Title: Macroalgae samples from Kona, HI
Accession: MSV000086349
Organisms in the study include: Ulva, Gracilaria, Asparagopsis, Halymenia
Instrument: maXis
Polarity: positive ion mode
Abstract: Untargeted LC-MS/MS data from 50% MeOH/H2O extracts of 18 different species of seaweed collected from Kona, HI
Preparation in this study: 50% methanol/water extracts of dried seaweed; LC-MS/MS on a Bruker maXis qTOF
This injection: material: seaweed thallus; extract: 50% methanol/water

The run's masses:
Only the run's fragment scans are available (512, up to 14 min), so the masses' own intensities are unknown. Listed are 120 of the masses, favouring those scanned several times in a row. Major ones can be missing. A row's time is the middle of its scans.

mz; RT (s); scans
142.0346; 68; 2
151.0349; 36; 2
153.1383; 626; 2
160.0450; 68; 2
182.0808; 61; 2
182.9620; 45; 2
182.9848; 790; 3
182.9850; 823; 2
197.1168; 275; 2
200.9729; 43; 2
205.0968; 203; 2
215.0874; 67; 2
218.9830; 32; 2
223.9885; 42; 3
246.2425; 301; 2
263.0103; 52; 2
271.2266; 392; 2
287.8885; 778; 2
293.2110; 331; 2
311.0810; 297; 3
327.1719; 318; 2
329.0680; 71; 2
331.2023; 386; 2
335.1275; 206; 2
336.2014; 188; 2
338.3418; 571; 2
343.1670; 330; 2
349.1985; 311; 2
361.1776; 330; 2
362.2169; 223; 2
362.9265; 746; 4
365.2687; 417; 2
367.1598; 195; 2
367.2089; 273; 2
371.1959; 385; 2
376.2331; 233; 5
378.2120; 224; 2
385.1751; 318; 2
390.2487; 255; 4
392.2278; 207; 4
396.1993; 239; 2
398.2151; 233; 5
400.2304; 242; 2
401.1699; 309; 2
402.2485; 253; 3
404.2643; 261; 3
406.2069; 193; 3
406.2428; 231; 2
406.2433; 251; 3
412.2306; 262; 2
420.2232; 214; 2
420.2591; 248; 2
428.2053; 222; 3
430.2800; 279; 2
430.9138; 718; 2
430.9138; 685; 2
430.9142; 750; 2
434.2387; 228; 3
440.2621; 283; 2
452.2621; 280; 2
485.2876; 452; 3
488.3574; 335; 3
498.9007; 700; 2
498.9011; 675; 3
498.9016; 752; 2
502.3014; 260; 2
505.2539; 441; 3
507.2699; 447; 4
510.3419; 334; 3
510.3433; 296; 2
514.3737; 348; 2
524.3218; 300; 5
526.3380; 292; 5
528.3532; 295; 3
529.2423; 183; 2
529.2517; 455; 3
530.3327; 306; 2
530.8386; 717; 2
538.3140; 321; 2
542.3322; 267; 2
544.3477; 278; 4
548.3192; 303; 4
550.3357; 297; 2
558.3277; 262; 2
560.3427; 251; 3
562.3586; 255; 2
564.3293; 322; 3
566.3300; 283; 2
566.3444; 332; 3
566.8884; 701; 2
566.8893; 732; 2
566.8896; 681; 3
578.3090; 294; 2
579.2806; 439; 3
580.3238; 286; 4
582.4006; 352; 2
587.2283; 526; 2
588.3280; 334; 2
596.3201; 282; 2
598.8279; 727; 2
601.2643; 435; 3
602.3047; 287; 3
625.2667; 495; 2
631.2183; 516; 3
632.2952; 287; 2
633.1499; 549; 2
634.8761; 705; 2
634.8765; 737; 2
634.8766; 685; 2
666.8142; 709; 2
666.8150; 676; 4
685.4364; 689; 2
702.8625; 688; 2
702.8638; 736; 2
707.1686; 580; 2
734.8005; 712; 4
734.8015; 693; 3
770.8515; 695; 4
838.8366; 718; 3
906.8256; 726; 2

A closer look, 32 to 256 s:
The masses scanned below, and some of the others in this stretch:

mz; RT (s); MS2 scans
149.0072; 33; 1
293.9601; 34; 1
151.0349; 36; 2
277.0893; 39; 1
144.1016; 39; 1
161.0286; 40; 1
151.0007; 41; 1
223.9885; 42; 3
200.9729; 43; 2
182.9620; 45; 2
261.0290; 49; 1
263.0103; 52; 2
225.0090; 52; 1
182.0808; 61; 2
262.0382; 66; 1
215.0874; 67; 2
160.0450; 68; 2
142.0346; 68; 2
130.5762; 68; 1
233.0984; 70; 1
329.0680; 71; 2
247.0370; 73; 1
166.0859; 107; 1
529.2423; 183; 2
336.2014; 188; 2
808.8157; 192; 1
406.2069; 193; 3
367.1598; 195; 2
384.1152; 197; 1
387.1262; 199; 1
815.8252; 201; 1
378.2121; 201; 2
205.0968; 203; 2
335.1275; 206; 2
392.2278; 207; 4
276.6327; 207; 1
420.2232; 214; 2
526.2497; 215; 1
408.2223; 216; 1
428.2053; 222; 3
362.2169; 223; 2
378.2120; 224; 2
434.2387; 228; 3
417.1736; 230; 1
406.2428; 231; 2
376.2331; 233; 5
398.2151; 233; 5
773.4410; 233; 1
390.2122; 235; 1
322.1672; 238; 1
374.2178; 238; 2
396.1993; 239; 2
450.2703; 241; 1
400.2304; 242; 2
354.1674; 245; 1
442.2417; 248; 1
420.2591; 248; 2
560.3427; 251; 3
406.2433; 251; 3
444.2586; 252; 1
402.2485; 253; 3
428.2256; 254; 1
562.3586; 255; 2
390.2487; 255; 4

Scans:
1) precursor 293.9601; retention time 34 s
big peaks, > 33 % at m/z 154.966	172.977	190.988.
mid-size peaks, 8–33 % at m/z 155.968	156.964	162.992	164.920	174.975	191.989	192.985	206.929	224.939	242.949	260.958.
Likely inorganic or metal-containing ion.

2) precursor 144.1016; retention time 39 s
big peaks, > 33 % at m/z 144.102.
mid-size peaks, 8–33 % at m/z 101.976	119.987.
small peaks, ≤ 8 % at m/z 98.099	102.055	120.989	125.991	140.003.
Tentative composition C7H14NO2+.

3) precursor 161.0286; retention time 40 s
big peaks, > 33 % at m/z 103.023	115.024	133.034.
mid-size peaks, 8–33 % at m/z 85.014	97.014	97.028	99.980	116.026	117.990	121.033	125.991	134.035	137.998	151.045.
Probably not a sample metabolite as such: magnesium adduct ion, MgC4H9O5+.

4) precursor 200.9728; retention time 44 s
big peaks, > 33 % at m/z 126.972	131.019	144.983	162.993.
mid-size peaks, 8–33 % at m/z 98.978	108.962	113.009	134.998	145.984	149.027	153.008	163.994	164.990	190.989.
Neutral losses: C2H2O3 to 126.972. No formula scored well. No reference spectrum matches.

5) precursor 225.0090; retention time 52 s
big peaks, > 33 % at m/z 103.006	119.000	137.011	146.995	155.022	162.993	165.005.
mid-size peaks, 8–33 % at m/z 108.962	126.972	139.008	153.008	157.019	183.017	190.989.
Likely formula C7H10N2O2S ([M+K]+, ion C7H10KN2O2S+).
Annotated peaks:
m/z 119.000 C4H4KN2+
m/z 126.972 C2H4KN2S+
m/z 137.011 C4H6KN2O+
m/z 139.008 C6H5NOS+•
m/z 146.995 C5H4KN2O+
m/z 155.022 C4H8KN2O2+
m/z 165.005 C5H6KN2O2+

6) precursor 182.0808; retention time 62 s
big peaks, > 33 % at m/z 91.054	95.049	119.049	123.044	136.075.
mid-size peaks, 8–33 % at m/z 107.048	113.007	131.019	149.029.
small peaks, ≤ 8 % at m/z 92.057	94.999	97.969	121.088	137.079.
[M+H]+ of C9H11NO3, probably Tyrosine, NC(Cc1ccc(O)cc1)C(=O)O.
Annotated peaks:
m/z 91.054 C7H7+ benzyl/tropylium
m/z 95.049 C6H7O+
m/z 107.048 C7H7O+ hydroxybenzyl
m/z 119.049 C8H7O+
m/z 123.044 C7H7O2+
m/z 136.075 C8H10NO+ tyrosine immonium
Candidates for C9H11NO3 [M+H]+, with the chance of each:
Tyrosine, NC(Cc1ccc(O)cc1)C(=O)O 0.87
not listed 0.13

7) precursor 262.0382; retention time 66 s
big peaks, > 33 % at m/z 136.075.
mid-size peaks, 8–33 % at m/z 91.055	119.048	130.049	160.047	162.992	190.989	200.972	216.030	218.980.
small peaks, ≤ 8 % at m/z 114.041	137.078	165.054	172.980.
[M+H]+ of C9H11NO6S, probably tyrosine O-sulfate, NC(Cc1ccc(OS(=O)(=O)O)cc1)C(=O)O. Class: Carboxylic acids and derivatives. A better scan would help confirm this.
Annotated peaks:
m/z 119.048 C8H7O+
m/z 130.049 C5H8NO3+
m/z 136.075 C8H10NO+ tyrosine immonium
m/z 165.054 C9H9O3+
m/z 190.989 C5H5NO5S+•
Candidates for C9H11NO6S [M+H]+, with the chance of each:
tyrosine O-sulfate, NC(Cc1ccc(OS(=O)(=O)O)cc1)C(=O)O 0.72
not listed 0.28

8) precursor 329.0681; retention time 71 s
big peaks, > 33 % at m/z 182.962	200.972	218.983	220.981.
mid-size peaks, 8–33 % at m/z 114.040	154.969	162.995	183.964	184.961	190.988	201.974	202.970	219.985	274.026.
Likely inorganic or metal-containing ion.

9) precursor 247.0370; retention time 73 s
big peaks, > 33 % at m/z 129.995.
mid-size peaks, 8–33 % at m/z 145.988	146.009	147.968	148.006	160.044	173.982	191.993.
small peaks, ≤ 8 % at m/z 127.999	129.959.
Probably not a sample metabolite as such: calcium adduct ion, CaC8H12N2O3Na+.

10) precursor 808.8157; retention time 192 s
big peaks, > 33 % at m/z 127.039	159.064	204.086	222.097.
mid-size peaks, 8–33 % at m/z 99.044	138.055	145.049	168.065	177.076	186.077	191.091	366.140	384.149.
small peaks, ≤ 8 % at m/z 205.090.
By mass alone: 138.055 C7H8NO2+, 127.039 C6H7O3+. No formula scored well. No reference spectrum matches.

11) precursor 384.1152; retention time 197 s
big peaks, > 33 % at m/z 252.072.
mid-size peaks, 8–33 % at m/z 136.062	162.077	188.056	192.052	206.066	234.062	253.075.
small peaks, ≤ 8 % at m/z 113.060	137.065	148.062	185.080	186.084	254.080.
Neutral formula C14H17N5O8 ([M+H]+); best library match S-N6-succinyladenosine, SMILES O=C(O)CC(Nc1ncnc2c1ncn2C1OC(CO)C(O)C1O)C(=O)O.
Annotated peaks:
m/z 136.062 C5H6N5+ protonated adenine
m/z 148.062 C6H6N5+
m/z 162.077 C7H8N5+
m/z 192.052 C7H6N5O2+

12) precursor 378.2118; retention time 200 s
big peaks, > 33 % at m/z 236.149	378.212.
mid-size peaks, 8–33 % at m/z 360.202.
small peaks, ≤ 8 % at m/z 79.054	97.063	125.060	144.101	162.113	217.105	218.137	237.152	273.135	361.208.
Neutral losses: H2O to 360.202. By mass alone: 125.060 C7H9O2+. No formula scored well. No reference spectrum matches.

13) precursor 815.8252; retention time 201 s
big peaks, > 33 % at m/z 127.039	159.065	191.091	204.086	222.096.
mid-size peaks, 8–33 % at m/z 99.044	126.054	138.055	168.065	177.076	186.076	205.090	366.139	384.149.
By mass alone: 138.055 C7H8NO2+, 127.039 C6H7O3+, 99.044 C5H7O2+. No formula scored well. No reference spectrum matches.

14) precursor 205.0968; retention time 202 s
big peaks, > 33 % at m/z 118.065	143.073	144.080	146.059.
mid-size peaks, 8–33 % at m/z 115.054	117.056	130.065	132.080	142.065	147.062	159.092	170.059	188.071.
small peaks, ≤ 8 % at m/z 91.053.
C11H12N2O2, seen as [M+H]+. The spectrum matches Tryptophan, NC(Cc1c[nH]c2ccccc12)C(=O)O (MSI level 2).
Annotated peaks:
m/z 91.053 C7H7+
m/z 115.054 C9H7+
m/z 117.056 C8H7N+•
m/z 118.065 C8H8N+
m/z 130.065 C9H8N+ indolylmethyl (quinolinium)
m/z 132.080 C9H10N+
m/z 142.065 C10H8N+
m/z 143.073 C10H9N+•
m/z 146.059 C9H8NO+
m/z 159.092 C10H11N2+ tryptophan immonium
m/z 170.059 C11H8NO+
m/z 188.071 C11H10NO2+

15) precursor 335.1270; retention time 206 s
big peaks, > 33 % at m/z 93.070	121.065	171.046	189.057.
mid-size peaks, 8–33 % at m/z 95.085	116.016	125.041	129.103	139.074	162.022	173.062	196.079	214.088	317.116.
Neutral losses: H2O to 317.116. By mass alone: 129.103 C6H13N2O+, 121.065 C8H9O+, 95.085 C7H11+, 93.070 C7H9+. No formula scored well. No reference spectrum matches.

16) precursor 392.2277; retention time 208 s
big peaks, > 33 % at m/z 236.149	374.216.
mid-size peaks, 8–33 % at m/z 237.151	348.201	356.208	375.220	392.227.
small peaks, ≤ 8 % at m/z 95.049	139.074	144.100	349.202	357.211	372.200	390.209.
Neutral losses: H2O to 374.216. Ranked ion formulas (unconfirmed): C18H34NO8+, score 0.94. The first would be C18H33NO8 as [M+H]+. If C18H34NO8+: fragment formulas: 374.216 C18H32NO7+, 356.208 C18H30NO6+, 348.201 C16H30NO7+. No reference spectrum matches.

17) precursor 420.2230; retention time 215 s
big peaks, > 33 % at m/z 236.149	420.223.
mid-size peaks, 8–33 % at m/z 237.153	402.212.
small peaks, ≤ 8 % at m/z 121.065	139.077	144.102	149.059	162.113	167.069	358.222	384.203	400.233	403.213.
Formula only (level 4): C19H33NO9, [M+H]+.
Annotated peaks:
m/z 121.065 C8H9O+
m/z 144.102 C7H14NO2+
m/z 149.059 C9H9O2+
m/z 402.212 C19H32NO8+
m/z 420.223 C19H34NO9+ precursor

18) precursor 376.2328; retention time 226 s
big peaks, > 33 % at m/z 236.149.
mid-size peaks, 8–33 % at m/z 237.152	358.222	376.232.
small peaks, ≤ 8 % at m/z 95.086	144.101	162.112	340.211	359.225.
A weak lead: LDGTS 8:1;O, C18H33NO7, [M+H]+.
Annotated peaks:
m/z 144.101 C7H14NO2+
m/z 358.222 C18H32NO6+
m/z 376.232 C18H34NO7+ precursor

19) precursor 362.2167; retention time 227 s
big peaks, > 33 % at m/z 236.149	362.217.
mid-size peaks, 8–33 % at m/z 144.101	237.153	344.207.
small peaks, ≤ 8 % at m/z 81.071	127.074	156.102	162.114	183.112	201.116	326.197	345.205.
Neutral losses: H2O to 344.207. Ranked ion formulas (unconfirmed): C17H32NO7+, score 0.88. The first would be C17H31NO7 as [M+H]+. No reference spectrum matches.

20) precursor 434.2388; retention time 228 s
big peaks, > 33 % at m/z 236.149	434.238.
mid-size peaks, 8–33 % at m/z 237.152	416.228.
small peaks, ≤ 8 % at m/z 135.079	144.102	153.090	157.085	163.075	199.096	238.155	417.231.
Neutral losses: H2O to 416.228. By mass alone: 144.102 C7H14NO2+. No formula scored well. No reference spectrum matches.

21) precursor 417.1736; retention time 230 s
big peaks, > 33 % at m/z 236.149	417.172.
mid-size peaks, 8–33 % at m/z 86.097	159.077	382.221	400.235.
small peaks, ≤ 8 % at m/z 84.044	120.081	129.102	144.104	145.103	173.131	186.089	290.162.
By mass alone: 159.077 C6H11N2O3+, 129.102 C6H13N2O+, 120.081 C8H10N+, 84.044 C4H6NO+. No formula scored well. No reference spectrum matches.

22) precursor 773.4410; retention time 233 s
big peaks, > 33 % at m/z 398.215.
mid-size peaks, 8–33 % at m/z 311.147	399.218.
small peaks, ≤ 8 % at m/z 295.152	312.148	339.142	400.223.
Appears at about the same time as scan 18, and together they fit one molecule, C18H33NO7, as [M+H]+ there and [2M+Na]+ here. A weak lead: LDGTS 8:1;O, C18H33NO7, [2M+Na]+. This ion alone may not settle the call.
Annotated peaks:
m/z 295.152 C14H24NaO5+
m/z 311.147 C14H24NaO6+
m/z 339.142 C15H24NaO7+
m/z 398.215 C18H33NNaO7+

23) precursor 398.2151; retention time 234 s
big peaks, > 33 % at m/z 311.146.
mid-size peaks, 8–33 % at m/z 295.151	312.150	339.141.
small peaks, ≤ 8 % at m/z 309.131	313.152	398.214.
Comes out with scan 18, and together they fit one molecule, C18H33NO7, as [M+H]+ there and [M+Na]+ here. A weak lead: LDGTS 8:1;O, C18H33NO7, [M+Na]+. This ion alone may not settle the call.
Annotated peaks:
m/z 295.151 C14H24NaO5+
m/z 309.131 C14H22NaO6+
m/z 311.146 C14H24NaO6+
m/z 339.141 C15H24NaO7+
m/z 398.214 C18H33NNaO7+ precursor

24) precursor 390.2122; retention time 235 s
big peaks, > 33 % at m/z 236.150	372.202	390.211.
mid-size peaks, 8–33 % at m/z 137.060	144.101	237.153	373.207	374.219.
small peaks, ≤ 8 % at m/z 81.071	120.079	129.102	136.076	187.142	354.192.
Neutral losses: H2O to 372.202. By mass alone: 137.060 C8H9O2+. No formula scored well. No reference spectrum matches.

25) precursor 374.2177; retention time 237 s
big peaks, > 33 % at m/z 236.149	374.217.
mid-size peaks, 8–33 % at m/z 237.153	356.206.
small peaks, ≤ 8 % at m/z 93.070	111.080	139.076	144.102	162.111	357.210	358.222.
A weak lead: LDGTS 8:2;O, C18H31NO7, [M+H]+.
Annotated peaks:
m/z 93.070 C7H9+
m/z 111.080 C7H11O+
m/z 144.102 C7H14NO2+
m/z 356.206 C18H30NO6+
m/z 374.217 C18H32NO7+ precursor

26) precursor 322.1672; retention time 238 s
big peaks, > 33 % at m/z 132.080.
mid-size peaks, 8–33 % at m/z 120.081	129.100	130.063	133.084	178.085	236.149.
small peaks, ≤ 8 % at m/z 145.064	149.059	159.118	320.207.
By mass alone: 132.080 C9H10N+, 120.081 C8H10N+. No formula scored well. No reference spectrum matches.

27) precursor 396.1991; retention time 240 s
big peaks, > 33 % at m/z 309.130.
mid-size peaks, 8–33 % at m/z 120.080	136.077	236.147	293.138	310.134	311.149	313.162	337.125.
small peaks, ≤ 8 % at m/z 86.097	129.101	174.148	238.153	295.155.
Appears at about the same time as scan 25, and together they fit one molecule, C18H31NO7, as [M+H]+ there and [M+Na]+ here. That would make the ion C18H31NNaO7+.
Annotated peaks:
m/z 120.080 C8H10N+
m/z 293.138 C16H21O5+
m/z 309.130 C14H22NaO6+
m/z 311.149 C16H23O6+
m/z 313.162 C14H26NaO6+
m/z 337.125 C15H22NaO7+

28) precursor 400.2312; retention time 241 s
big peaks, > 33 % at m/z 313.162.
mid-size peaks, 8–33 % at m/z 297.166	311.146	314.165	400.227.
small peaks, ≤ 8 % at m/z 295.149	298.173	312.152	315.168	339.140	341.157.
Ranked ion formulas (unconfirmed): C24H34NO2S+, score 0.11. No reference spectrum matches.

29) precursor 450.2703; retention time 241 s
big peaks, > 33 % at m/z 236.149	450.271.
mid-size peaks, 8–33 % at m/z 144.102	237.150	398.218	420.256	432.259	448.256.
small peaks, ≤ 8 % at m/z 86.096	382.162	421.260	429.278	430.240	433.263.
Ion C21H40NO9+; neutral C21H39NO9, RDBE 3; structure open.
Annotated peaks:
m/z 86.096 C5H12N+
m/z 144.102 C7H14NO2+
m/z 398.218 C20H32NO7+
m/z 432.259 C21H38NO8+
m/z 450.271 C21H40NO9+ precursor

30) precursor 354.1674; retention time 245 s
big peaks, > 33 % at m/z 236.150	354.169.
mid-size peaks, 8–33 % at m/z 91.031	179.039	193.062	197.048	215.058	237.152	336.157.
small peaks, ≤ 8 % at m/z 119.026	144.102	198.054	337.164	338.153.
Neutral losses: H2O to 336.157. Ranked ion formulas (unconfirmed): C14H29NO7P+, score 0.89. The first would be C14H28NO7P as [M+H]+. If C14H29NO7P+: fragment formulas: 336.157 C14H27NO6P+, 193.062 C7H14O4P+, 144.102 C7H14NO2+. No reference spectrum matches.

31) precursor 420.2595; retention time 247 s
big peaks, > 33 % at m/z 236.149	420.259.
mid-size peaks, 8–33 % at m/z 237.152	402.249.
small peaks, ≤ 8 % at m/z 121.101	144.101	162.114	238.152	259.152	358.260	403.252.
Tentative composition C20H38NO8+.
Annotated peaks:
m/z 144.101 C7H14NO2+
m/z 402.249 C20H36NO7+
m/z 420.259 C20H38NO8+ precursor

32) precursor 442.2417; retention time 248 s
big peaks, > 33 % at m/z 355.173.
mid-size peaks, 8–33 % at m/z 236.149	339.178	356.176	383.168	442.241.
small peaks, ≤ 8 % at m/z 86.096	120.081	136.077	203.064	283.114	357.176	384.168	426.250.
Neutral losses: C3H9N to 383.168. By mass alone: 120.081 C8H10N+. No formula scored well. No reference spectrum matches.

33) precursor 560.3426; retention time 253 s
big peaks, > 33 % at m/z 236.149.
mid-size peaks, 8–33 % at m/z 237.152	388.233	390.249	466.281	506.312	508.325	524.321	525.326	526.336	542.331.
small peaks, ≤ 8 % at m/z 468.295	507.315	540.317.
Level 4: C28H49NO10 | [M+H]+.
Annotated peaks:
m/z 388.233 C19H34NO7+
m/z 390.249 C19H36NO7+
m/z 466.281 C25H40NO7+
m/z 468.295 C25H42NO7+
m/z 506.312 C28H44NO7+
m/z 524.321 C28H46NO8+
m/z 542.331 C28H48NO9+

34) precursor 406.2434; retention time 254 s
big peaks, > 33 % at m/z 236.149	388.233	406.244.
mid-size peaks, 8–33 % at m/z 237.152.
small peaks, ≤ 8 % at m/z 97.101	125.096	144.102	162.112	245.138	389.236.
Likely formula C19H35NO8 ([M+H]+, ion C19H36NO8+).
Annotated peaks:
m/z 125.096 C8H13O+
m/z 144.102 C7H14NO2+
m/z 388.233 C19H34NO7+
m/z 406.244 C19H36NO8+ precursor

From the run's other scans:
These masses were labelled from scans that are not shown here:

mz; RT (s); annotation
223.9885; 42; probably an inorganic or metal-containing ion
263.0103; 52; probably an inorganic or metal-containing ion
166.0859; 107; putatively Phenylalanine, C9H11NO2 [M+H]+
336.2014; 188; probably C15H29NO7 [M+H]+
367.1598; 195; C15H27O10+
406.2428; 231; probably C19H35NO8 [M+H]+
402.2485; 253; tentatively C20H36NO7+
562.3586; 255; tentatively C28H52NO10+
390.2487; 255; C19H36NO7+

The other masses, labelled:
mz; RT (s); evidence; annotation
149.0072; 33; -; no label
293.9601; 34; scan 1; probably an inorganic or metal-containing ion
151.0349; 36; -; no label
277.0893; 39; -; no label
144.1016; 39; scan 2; tentatively C7H14NO2+
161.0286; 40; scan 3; probably a magnesium adduct ion
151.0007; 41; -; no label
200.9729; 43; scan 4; no label
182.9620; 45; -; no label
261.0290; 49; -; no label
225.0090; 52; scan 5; probably C7H10N2O2S [M+K]+
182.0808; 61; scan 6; likely Tyrosine, C9H11NO3 [M+H]+
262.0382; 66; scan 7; likely tyrosine O-sulfate, C9H11NO6S [M+H]+
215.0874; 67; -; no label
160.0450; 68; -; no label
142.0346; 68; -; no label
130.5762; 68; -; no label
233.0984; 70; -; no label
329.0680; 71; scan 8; probably an inorganic or metal-containing ion
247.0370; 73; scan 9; probably a calcium adduct ion
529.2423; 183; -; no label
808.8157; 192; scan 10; no label
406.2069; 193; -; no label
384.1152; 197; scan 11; putatively S-N6-succinyladenosine, C14H17N5O8 [M+H]+
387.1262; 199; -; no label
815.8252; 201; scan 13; no label
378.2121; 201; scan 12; no label
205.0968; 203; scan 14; putatively Tryptophan, C11H12N2O2 [M+H]+
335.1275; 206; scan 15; no label
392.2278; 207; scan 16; no label
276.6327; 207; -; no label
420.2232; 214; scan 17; probably C19H33NO9 [M+H]+
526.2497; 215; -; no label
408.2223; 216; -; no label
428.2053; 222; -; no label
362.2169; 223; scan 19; no label
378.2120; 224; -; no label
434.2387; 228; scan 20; no label
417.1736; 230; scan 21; no label
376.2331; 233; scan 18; tentatively LDGTS 8:1;O, C18H33NO7 [M+H]+
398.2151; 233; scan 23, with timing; probably [M+Na]+ of the molecule that gives 376.2331 (tentatively LDGTS 8:1;O)
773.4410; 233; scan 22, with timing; probably [2M+Na]+ of the molecule that gives 376.2331 (tentatively LDGTS 8:1;O)
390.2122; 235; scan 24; no label
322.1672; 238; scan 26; no label
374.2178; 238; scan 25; tentatively LDGTS 8:2;O, C18H31NO7 [M+H]+
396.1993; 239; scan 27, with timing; probably [M+Na]+ of the molecule that gives 374.2178 (tentatively LDGTS 8:2;O)
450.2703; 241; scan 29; C21H40NO9+
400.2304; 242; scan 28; no label
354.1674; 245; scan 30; no label
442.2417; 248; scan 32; no label
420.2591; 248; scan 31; tentatively C20H38NO8+
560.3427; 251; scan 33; probably C28H49NO10 [M+H]+
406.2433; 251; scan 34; probably C19H35NO8 [M+H]+
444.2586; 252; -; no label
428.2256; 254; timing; probably [M+Na]+ of the molecule that gives 406.2433 (C19H35NO8)

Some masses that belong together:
- At 233 s, 3 masses probably come from one molecule, tentatively LDGTS 8:1;O (C18H33NO7): 376.2331 [M+H]+, 398.2151 [M+Na]+ and 773.4410 [2M+Na]+.
- At 238 s, 2 masses probably come from one molecule, tentatively LDGTS 8:2;O (C18H31NO7): 374.2178 [M+H]+ and 396.1993 [M+Na]+.
- At 251 s, 2 masses probably come from one molecule, C19H35NO8: 406.2433 [M+H]+ and 428.2256 [M+Na]+.